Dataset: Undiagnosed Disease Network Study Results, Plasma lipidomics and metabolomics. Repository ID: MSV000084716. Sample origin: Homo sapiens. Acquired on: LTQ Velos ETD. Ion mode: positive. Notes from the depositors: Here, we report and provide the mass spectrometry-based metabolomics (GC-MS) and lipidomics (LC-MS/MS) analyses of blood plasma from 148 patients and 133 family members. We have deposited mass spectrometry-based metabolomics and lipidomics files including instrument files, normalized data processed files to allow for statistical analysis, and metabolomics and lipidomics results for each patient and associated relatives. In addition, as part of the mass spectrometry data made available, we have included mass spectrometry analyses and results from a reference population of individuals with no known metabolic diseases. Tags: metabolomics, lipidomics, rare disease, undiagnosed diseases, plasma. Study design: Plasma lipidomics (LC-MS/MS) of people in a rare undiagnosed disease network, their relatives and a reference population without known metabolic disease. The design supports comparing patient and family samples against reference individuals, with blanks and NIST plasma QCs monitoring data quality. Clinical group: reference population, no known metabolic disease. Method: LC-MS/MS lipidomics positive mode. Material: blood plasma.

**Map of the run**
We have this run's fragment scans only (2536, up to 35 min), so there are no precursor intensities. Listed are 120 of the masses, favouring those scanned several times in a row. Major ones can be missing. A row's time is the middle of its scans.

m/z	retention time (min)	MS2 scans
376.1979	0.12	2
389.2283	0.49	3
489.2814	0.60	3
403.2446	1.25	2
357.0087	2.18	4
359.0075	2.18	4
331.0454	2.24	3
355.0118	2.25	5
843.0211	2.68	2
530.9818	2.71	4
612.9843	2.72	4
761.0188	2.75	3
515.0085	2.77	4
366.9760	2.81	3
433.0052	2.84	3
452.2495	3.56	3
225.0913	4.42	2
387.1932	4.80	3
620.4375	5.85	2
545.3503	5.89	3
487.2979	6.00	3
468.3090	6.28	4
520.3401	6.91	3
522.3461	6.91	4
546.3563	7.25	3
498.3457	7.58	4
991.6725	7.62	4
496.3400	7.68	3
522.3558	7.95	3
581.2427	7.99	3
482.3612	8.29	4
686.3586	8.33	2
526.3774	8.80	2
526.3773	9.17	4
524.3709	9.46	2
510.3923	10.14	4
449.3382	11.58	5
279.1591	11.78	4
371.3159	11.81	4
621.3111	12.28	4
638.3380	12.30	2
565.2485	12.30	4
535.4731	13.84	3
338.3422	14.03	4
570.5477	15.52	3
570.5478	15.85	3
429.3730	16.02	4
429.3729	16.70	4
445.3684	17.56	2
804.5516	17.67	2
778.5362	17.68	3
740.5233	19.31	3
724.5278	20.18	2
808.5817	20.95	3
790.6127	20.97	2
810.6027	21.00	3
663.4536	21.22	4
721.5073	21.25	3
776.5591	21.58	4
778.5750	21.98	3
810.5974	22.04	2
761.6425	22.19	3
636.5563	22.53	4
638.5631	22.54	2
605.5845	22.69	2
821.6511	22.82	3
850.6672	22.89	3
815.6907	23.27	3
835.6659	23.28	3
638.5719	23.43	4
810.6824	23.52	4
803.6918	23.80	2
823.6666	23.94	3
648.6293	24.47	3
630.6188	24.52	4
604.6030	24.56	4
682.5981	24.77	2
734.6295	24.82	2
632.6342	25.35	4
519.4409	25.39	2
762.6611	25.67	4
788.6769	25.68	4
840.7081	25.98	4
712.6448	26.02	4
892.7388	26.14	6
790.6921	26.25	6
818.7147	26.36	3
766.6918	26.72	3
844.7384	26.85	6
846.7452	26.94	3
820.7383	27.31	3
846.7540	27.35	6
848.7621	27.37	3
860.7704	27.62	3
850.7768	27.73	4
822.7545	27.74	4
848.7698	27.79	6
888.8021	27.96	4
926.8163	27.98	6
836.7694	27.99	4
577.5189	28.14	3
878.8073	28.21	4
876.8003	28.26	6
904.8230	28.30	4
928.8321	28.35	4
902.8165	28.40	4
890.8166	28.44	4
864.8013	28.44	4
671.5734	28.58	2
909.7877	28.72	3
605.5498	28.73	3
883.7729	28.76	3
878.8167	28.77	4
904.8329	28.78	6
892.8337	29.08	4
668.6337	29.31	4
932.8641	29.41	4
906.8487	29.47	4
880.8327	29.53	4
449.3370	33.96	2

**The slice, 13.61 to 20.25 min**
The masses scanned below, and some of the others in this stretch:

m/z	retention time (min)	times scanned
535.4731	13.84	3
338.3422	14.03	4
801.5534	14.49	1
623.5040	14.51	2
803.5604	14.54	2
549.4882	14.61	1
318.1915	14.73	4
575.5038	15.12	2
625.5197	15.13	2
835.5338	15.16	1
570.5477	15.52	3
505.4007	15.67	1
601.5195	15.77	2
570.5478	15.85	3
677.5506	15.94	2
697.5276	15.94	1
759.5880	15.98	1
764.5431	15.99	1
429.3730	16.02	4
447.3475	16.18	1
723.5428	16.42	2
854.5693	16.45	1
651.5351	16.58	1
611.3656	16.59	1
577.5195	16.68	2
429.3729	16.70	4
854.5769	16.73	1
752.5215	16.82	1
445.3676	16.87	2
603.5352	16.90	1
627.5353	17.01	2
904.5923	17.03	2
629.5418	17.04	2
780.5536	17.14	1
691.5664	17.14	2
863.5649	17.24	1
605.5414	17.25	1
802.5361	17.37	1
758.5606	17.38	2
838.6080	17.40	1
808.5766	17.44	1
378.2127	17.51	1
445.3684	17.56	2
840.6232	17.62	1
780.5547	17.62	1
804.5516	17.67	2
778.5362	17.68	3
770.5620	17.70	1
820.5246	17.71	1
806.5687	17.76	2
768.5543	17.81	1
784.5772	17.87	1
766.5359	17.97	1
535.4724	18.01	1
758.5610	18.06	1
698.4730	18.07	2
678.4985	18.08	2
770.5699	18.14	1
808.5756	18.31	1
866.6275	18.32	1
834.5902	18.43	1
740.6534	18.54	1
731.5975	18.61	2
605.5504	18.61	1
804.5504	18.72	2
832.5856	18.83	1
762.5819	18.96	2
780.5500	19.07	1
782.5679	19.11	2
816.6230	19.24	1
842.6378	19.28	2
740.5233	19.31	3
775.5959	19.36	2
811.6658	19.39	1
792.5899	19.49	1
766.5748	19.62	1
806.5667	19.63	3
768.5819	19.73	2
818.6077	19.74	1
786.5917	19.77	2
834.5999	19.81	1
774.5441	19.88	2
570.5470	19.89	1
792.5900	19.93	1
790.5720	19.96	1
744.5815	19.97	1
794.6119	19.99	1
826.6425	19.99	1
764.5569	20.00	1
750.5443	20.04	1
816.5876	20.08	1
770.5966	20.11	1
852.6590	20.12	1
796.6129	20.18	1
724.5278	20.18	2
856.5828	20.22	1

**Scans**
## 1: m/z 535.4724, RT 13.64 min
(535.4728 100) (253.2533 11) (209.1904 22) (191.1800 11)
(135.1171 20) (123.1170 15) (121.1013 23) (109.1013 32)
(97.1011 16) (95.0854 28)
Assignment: Composition C34H63O4+; not identified further. Estimated probability 0.95. Class: Glycerolipids.
Annotated peaks:
  535.4728 C34H63O4+ precursor
  253.2533 C17H33O+
  209.1904 C14H25O+
  191.1800 C14H23+
  135.1171 C10H15+
  123.1170 C9H15+
  121.1013 C9H13+
  109.1013 C8H13+
  97.1011 C7H13+
  95.0854 C7H11+

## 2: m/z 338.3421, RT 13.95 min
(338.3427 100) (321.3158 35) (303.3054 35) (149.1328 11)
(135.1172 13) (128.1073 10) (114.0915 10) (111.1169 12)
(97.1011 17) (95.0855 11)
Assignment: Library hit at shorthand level: FA 22:1 amide | C22H43NO | [M+H]+. Belongs to fatty acid amide.
Annotated peaks:
  338.3427 C22H44NO+ precursor
  321.3158 C22H41O+ (NH3 lost)
  303.3054 C22H39+ (H2O + NH3 lost)
  149.1328 C11H17+
  135.1172 C10H15+
  128.1073 C7H14NO+
  114.0915 C6H12NO+
  111.1169 C8H15+
  97.1011 C7H13+

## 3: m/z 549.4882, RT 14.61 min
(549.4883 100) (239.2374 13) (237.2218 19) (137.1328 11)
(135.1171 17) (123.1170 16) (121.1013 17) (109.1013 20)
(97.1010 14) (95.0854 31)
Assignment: C35H65O4+; most likely C35H66O5 as [M+H-H2O]+. No structure assigned. Estimated probability 0.92. Class: Glycerolipids.
Annotated peaks:
  549.4883 C35H65O4+ precursor
  239.2374 C16H31O+
  237.2218 C16H29O+
  137.1328 C10H17+
  135.1171 C10H15+
  123.1170 C9H15+
  121.1013 C9H13+
  109.1013 C8H13+
  97.1010 C7H13+
  95.0854 C7H11+

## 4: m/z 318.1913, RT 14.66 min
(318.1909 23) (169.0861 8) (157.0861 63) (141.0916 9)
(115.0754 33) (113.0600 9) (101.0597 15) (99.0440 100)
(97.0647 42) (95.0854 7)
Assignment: Composition C15H28NO6+; not identified further. Estimated probability 0.99.
Annotated peaks:
  318.1909 C15H28NO6+ precursor
  169.0861 C9H13O3+
  157.0861 C8H13O3+
  141.0916 C8H13O2+
  115.0754 C6H11O2+
  113.0600 C6H9O2+
  101.0597 C5H9O2+
  99.0440 C5H7O2+
  97.0647 C6H9O+
  95.0854 C7H11+

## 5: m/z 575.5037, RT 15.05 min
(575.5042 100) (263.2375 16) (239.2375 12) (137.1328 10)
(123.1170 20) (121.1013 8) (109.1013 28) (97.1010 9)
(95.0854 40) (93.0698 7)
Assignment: Composition C37H67O4+; not identified further. Estimated probability 0.99. Class: Glycerolipids.
Annotated peaks:
  575.5042 C37H67O4+ precursor
  263.2375 C18H31O+
  239.2375 C16H31O+
  137.1328 C10H17+
  123.1170 C9H15+
  121.1013 C9H13+
  109.1013 C8H13+
  97.1010 C7H13+
  95.0854 C7H11+
  93.0698 C7H9+

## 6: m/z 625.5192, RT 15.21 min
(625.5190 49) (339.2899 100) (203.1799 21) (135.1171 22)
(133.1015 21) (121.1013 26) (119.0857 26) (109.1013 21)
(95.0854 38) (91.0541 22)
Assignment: C41H69O4+; most likely C41H70O5 as [M+H-H2O]+. No structure assigned. Estimated probability 0.98. Class: Glycerolipids.
Annotated peaks:
  625.5190 C41H69O4+ precursor
  339.2899 C21H39O3+
  203.1799 C15H23+
  135.1171 C10H15+
  133.1015 C10H13+
  121.1013 C9H13+
  119.0857 C9H11+
  109.1013 C8H13+
  95.0854 C7H11+
  91.0541 C7H7+

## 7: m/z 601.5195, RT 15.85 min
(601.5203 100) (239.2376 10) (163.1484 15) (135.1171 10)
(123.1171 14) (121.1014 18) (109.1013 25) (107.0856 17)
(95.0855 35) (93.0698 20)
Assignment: C39H69O4+; most likely C39H70O5 as [M+H-H2O]+. No structure assigned. Estimated probability 0.96. Class: Glycerolipids.
Annotated peaks:
  601.5203 C39H69O4+ precursor
  239.2376 C16H31O+
  163.1484 C12H19+
  135.1171 C10H15+
  123.1171 C9H15+
  121.1014 C9H13+
  109.1013 C8H13+
  107.0856 C8H11+
  95.0855 C7H11+
  93.0698 C7H9+

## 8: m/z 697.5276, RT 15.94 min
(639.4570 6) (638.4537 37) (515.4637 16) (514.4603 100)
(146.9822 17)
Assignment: [M+Na]+ of SM 32:1;O2, C37H75N2O6P. Estimated probability 0.97.
Annotated peaks:
  638.4537 C34H66NNaO6P+ (C3H9N lost)
  514.4603 C32H61NNaO2+
  146.9822 C2H5NaO4P+

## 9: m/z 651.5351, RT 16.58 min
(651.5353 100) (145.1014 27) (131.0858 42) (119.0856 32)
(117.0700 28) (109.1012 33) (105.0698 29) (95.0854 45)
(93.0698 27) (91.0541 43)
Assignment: C43H71O4+; most likely C43H72O5 as [M+H-H2O]+. No structure assigned. Estimated probability 0.95. Class: Glycerolipids.
Annotated peaks:
  651.5353 C43H71O4+ precursor
  145.1014 C11H13+
  131.0858 C10H11+
  119.0856 C9H11+
  117.0700 C9H9+
  109.1012 C8H13+
  105.0698 C8H9+
  95.0854 C7H11+
  93.0698 C7H9+
  91.0541 C7H7+

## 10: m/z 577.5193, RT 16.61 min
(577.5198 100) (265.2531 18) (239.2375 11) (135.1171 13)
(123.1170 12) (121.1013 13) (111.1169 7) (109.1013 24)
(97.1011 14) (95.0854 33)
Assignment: Composition C37H69O4+; not identified further. Estimated probability 1.00. Class: Glycerolipids.
Annotated peaks:
  577.5198 C37H69O4+ precursor
  265.2531 C18H33O+
  239.2375 C16H31O+
  135.1171 C10H15+
  123.1170 C9H15+
  121.1013 C9H13+
  111.1169 C8H15+
  109.1013 C8H13+
  97.1011 C7H13+
  95.0854 C7H11+

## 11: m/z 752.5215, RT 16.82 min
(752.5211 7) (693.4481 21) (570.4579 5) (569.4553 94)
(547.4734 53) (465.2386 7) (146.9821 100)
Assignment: C40H76NNaO8P+; most likely C40H76NO8P as [M+Na]+. No structure assigned. Estimated probability 0.99. Class: Glycerophospholipids.
Annotated peaks:
  752.5211 C40H76NNaO8P+ precursor
  693.4481 C37H67NaO8P+ (C3H9N lost)
  547.4734 C35H63O4+
  465.2386 C23H39NaO6P+
  146.9821 C2H5NaO4P+

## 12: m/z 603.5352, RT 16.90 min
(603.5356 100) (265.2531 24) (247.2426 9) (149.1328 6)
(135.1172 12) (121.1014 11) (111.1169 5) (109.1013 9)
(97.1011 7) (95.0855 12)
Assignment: C39H71O4+; most likely C39H72O5 as [M+H-H2O]+. No structure assigned. Estimated probability 0.96. Class: Glycerolipids.
Annotated peaks:
  603.5356 C39H71O4+ precursor
  265.2531 C18H33O+
  247.2426 C18H31+
  149.1328 C11H17+
  135.1172 C10H15+
  121.1014 C9H13+
  111.1169 C8H15+
  109.1013 C8H13+
  97.1011 C7H13+
  95.0855 C7H11+

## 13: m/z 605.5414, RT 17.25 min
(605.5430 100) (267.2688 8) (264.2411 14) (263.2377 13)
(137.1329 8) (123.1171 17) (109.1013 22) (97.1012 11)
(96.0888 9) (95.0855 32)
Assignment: Fragments with one fitting formula: 137.1329 C10H17+, 123.1171 C9H15+, 109.1013 C8H13+, 97.1012 C7H13+, 95.0855 C7H11+. Ranked ion formulas (unconfirmed): C41H69N2O+ 0.09. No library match.

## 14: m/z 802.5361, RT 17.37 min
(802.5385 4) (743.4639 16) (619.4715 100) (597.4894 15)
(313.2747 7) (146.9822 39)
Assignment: C44H78NNaO8P+; most likely C44H78NO8P as [M+Na]+. No structure assigned. Estimated probability 0.99. Class: Glycerophospholipids.
Annotated peaks:
  802.5385 C44H78NNaO8P+ precursor
  743.4639 C41H69NaO8P+ (C3H9N lost)
  597.4894 C39H65O4+
  313.2747 C19H37O3+
  146.9822 C2H5NaO4P+

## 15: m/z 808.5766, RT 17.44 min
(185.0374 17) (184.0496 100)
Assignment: Tentative composition C46H81NO8P+. What was isolated is the M+2 isotope of that ion. Estimated probability 0.53.

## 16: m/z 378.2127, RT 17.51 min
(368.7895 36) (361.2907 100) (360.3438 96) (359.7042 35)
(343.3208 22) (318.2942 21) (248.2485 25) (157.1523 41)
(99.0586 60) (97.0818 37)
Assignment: Tentative composition C17H32NO8+. This scan alone may not settle the call.

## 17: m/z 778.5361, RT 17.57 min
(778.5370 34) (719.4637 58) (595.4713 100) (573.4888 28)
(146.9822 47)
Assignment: Tentative composition C42H78NNaO8P+. Estimated probability 0.51. Class: Glycerophospholipids.
Annotated peaks:
  778.5370 C42H78NNaO8P+ precursor
  719.4637 C39H69NaO8P+ (C3H9N lost)
  573.4888 C37H65O4+
  146.9822 C2H5NaO4P+

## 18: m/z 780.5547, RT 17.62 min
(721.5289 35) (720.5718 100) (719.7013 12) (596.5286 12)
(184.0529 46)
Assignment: C44H79NO8P+; most likely C44H78NO8P as [M+H]+. No structure assigned. Estimated probability 0.81. Class: Glycerophospholipids.

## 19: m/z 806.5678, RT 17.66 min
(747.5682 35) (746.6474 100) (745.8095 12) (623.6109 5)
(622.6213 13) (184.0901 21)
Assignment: Tentative composition C46H81NO8P+. This scan alone may not settle the call. Some main peaks are unassigned, so the spectrum may be mixed.

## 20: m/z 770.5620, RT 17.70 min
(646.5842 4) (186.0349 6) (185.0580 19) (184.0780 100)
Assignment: Tentative composition C43H79NO8P+. What was isolated is the M+2 isotope of that ion.

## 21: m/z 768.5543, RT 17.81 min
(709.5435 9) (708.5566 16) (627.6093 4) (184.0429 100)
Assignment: Tentative composition C43H79NO8P+. Estimated probability 0.71. Class: Glycerophospholipids. This scan alone may not settle the call.

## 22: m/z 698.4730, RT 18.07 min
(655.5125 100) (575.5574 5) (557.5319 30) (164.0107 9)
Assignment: Composition C36H70NNaO8P+; not identified further. This scan alone may not settle the call. Some main peaks are unassigned, so the spectrum may be mixed.

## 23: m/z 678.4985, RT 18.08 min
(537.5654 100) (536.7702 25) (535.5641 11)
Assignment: Reads as inorganic or metal-containing ion. This scan alone may not settle the call. Estimated probability 0.78.

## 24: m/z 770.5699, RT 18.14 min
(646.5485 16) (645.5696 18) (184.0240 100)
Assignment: C43H81NO8P+; most likely C43H80NO8P as [M+H]+. No structure assigned. Estimated probability 0.88. Class: Glycerophospholipids.
Annotated peaks:
  184.0240 C7H6NO5+

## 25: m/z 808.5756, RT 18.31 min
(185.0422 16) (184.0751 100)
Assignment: Probably PC 38:6, C46H80NO8P, as [M+H]+. What was isolated is the M+2 isotope of that ion. Estimated probability 0.83.

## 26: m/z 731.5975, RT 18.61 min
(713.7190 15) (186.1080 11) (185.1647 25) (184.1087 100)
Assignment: Probably SM 36:2;O2, C41H81N2O6P, as [M+H]+. What was isolated is the M+2 isotope of that ion. Estimated probability 0.73.

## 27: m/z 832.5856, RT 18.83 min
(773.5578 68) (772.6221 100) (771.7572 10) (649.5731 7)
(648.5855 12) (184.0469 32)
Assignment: Tentative composition C48H83NO8P+. This scan alone may not settle the call. Some main peaks are unassigned, so the spectrum may be mixed.

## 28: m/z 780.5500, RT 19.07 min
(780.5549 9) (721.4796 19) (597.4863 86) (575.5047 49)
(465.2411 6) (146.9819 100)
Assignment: C42H80NNaO8P+; most likely C42H80NO8P as [M+Na]+. No structure assigned. Estimated probability 0.82. Class: Glycerophospholipids.
Annotated peaks:
  780.5549 C42H80NNaO8P+ precursor
  721.4796 C39H71NaO8P+ (C3H9N lost)
  575.5047 C37H67O4+
  146.9819 C2H5NaO4P+

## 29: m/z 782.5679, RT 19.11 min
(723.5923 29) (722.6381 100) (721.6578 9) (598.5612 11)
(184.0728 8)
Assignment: Tentative composition C44H81NO8P+. This scan alone may not settle the call. Some main peaks are unassigned, so the spectrum may be mixed.

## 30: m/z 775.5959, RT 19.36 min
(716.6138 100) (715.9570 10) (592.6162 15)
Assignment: Tentative composition C42H84N2O8P+.

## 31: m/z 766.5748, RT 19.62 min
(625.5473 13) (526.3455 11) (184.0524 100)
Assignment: Tentative composition C44H81NO7P+. Estimated probability 0.74. Class: Glycerophospholipids.

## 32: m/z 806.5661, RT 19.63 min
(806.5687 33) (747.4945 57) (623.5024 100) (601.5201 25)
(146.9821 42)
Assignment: Probably PC 36:3, C44H82NO8P, as [M+Na]+. Estimated probability 0.83.
Annotated peaks:
  806.5687 C44H82NNaO8P+ precursor
  747.4945 C41H73NaO8P+ (C3H9N lost)
  601.5201 C39H69O4+
  146.9821 C2H5NaO4P+

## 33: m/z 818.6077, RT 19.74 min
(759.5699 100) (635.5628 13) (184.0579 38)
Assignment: Composition C48H85NO7P+; not identified further. Estimated probability 0.93. Class: Glycerophospholipids. This scan alone may not settle the call.
Annotated peaks:
  759.5699 C46H80O6P+ (C2H5NO lost)

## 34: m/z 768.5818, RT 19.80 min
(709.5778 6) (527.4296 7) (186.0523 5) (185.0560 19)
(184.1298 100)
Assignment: Tentative composition C44H81NO7P+. What was isolated is the M+2 isotope of that ion.

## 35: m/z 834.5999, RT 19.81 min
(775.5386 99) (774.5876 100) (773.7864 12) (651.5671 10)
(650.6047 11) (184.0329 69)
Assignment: Tentative composition C48H85NO8P+. This scan alone may not settle the call.

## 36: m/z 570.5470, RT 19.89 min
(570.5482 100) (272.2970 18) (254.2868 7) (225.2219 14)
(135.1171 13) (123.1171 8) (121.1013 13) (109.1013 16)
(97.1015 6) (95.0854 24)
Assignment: Fragments with one fitting formula: 135.1171 C10H15+, 123.1171 C9H15+, 121.1013 C9H13+, 109.1013 C8H13+, 97.1015 C7H13+, 95.0854 C7H11+. No formula scored well. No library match.

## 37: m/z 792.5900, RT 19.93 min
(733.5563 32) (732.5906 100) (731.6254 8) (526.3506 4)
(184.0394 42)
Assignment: Composition C46H83NO7P+; not identified further. This scan alone may not settle the call.

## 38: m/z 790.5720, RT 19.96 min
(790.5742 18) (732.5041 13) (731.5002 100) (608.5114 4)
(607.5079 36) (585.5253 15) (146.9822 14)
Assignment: C44H82NNaO7P+; most likely C44H82NO7P as [M+Na]+. No structure assigned. Estimated probability 0.77. Class: Glycerophospholipids.
Annotated peaks:
  790.5742 C44H82NNaO7P+ precursor
  731.5002 C41H73NaO7P+ (C3H9N lost)
  585.5253 C39H69O3+
  146.9822 C2H5NaO4P+

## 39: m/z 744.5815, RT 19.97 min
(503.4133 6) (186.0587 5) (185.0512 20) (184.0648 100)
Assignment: Tentative composition C42H81NO7P+. What was isolated is the M+2 isotope of that ion. Estimated probability 0.62.

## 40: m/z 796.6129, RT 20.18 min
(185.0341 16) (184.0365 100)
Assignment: Tentatively the lipid PC O-38:5 (C46H84NO7P, [M+H]+). What was isolated is the M+2 isotope of that ion. Estimated probability 0.67.

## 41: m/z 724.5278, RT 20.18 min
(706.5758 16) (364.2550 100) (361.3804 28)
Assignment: Composition C41H75NO7P+; not identified further. This scan alone may not settle the call.

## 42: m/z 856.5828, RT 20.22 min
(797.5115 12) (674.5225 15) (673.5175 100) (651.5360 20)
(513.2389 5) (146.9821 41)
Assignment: Tentatively the lipid PC 40:6 (C48H84NO8P, [M+Na]+). Estimated probability 0.61.
Annotated peaks:
  797.5115 C45H75NaO8P+ (C3H9N lost)
  651.5360 C43H71O4+
  513.2389 C27H39NaO6P+
  146.9821 C2H5NaO4P+

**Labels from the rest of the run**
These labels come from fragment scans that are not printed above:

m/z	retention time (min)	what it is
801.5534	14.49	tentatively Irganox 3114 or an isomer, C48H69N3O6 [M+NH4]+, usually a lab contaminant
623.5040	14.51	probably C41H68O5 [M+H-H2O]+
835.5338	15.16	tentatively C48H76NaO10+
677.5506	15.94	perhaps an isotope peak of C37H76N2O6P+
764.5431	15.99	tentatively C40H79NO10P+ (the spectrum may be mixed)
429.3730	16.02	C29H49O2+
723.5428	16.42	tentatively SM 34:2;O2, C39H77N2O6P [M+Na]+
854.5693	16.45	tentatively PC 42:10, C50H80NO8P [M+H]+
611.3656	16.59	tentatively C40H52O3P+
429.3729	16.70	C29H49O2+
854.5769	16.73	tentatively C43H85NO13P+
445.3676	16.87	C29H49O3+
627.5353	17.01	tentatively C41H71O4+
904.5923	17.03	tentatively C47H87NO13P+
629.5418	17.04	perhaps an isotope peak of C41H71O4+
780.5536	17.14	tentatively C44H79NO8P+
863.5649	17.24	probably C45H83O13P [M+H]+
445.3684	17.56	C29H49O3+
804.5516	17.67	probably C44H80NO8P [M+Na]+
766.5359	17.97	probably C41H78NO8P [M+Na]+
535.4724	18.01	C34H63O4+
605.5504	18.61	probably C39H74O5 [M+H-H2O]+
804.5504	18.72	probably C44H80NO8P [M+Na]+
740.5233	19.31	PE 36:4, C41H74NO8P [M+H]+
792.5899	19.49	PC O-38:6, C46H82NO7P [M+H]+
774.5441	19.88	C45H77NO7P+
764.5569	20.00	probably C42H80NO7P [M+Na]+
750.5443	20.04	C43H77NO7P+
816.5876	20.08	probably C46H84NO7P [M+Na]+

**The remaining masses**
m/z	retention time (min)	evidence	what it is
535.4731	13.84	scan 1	C34H63O4+
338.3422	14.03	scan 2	putatively FA 22:1 amide, C22H43NO [M+H]+, usually a lab contaminant
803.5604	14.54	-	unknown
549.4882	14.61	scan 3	probably C35H66O5 [M+H-H2O]+
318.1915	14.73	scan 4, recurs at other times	C15H28NO6+ (perhaps background, or a peak's tail)
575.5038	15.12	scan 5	C37H67O4+
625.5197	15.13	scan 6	probably C41H70O5 [M+H-H2O]+
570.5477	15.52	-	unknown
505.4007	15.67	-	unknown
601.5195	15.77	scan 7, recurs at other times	probably C39H70O5 [M+H-H2O]+ (perhaps background, or a peak's tail)
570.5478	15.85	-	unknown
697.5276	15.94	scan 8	SM 32:1;O2, C37H75N2O6P [M+Na]+
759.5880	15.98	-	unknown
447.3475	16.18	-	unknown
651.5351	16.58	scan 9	probably C43H72O5 [M+H-H2O]+
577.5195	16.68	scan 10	C37H69O4+
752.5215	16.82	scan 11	probably C40H76NO8P [M+Na]+
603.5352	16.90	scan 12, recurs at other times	probably C39H72O5 [M+H-H2O]+ (perhaps background, or a peak's tail)
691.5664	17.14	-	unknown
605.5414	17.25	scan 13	unknown
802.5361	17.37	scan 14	probably C44H78NO8P [M+Na]+
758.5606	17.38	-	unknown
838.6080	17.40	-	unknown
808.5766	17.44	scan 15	perhaps an isotope peak of C46H81NO8P+
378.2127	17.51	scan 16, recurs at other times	tentatively C17H32NO8+ (perhaps background, or a peak's tail)
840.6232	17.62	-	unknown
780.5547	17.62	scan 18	probably C44H78NO8P [M+H]+
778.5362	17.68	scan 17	tentatively C42H78NNaO8P+
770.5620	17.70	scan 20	perhaps an isotope peak of C43H79NO8P+
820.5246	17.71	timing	probably [M+K]+ of the molecule that gives 804.5516 (C44H80NO8P)
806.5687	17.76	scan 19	tentatively C46H81NO8P+ (the spectrum may be mixed)
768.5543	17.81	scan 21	tentatively C43H79NO8P+
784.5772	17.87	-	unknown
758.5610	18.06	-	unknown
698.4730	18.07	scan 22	probably C36H70NNaO8P+ (the spectrum may be mixed)
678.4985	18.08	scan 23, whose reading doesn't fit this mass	unknown
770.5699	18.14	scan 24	probably C43H80NO8P [M+H]+
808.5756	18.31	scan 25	perhaps an isotope peak of C46H81NO8P+
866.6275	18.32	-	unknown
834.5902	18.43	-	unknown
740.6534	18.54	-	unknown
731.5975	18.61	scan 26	perhaps an isotope peak of C41H82N2O6P+
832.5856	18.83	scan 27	tentatively C48H83NO8P+ (the spectrum may be mixed)
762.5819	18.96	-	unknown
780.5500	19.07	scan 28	probably C42H80NO8P [M+Na]+
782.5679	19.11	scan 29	tentatively C44H81NO8P+ (the spectrum may be mixed)
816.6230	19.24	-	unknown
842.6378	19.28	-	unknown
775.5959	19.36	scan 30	tentatively C42H84N2O8P+
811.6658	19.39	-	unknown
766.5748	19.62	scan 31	tentatively C44H81NO7P+
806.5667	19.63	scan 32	likely PC 36:3, C44H82NO8P [M+Na]+
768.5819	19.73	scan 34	perhaps an isotope peak of C44H81NO7P+
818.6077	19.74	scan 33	probably C48H85NO7P+
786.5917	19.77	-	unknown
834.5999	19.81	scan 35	tentatively C48H85NO8P+
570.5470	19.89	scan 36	unknown
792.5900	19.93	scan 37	probably C46H83NO7P+
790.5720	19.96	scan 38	probably C44H82NO7P [M+Na]+
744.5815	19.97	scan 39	perhaps an isotope peak of C42H81NO7P+
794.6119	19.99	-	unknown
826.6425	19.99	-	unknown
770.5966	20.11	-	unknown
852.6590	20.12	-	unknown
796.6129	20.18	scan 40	perhaps an isotope peak of C46H85NO7P+
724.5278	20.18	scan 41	probably C41H75NO7P+
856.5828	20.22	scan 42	tentatively PC 40:6, C48H84NO8P [M+Na]+

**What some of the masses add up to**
- At 17.67 min, 2 masses probably come from one molecule, C44H80NO8P: 804.5516 [M+Na]+ and 820.5246 [M+K]+.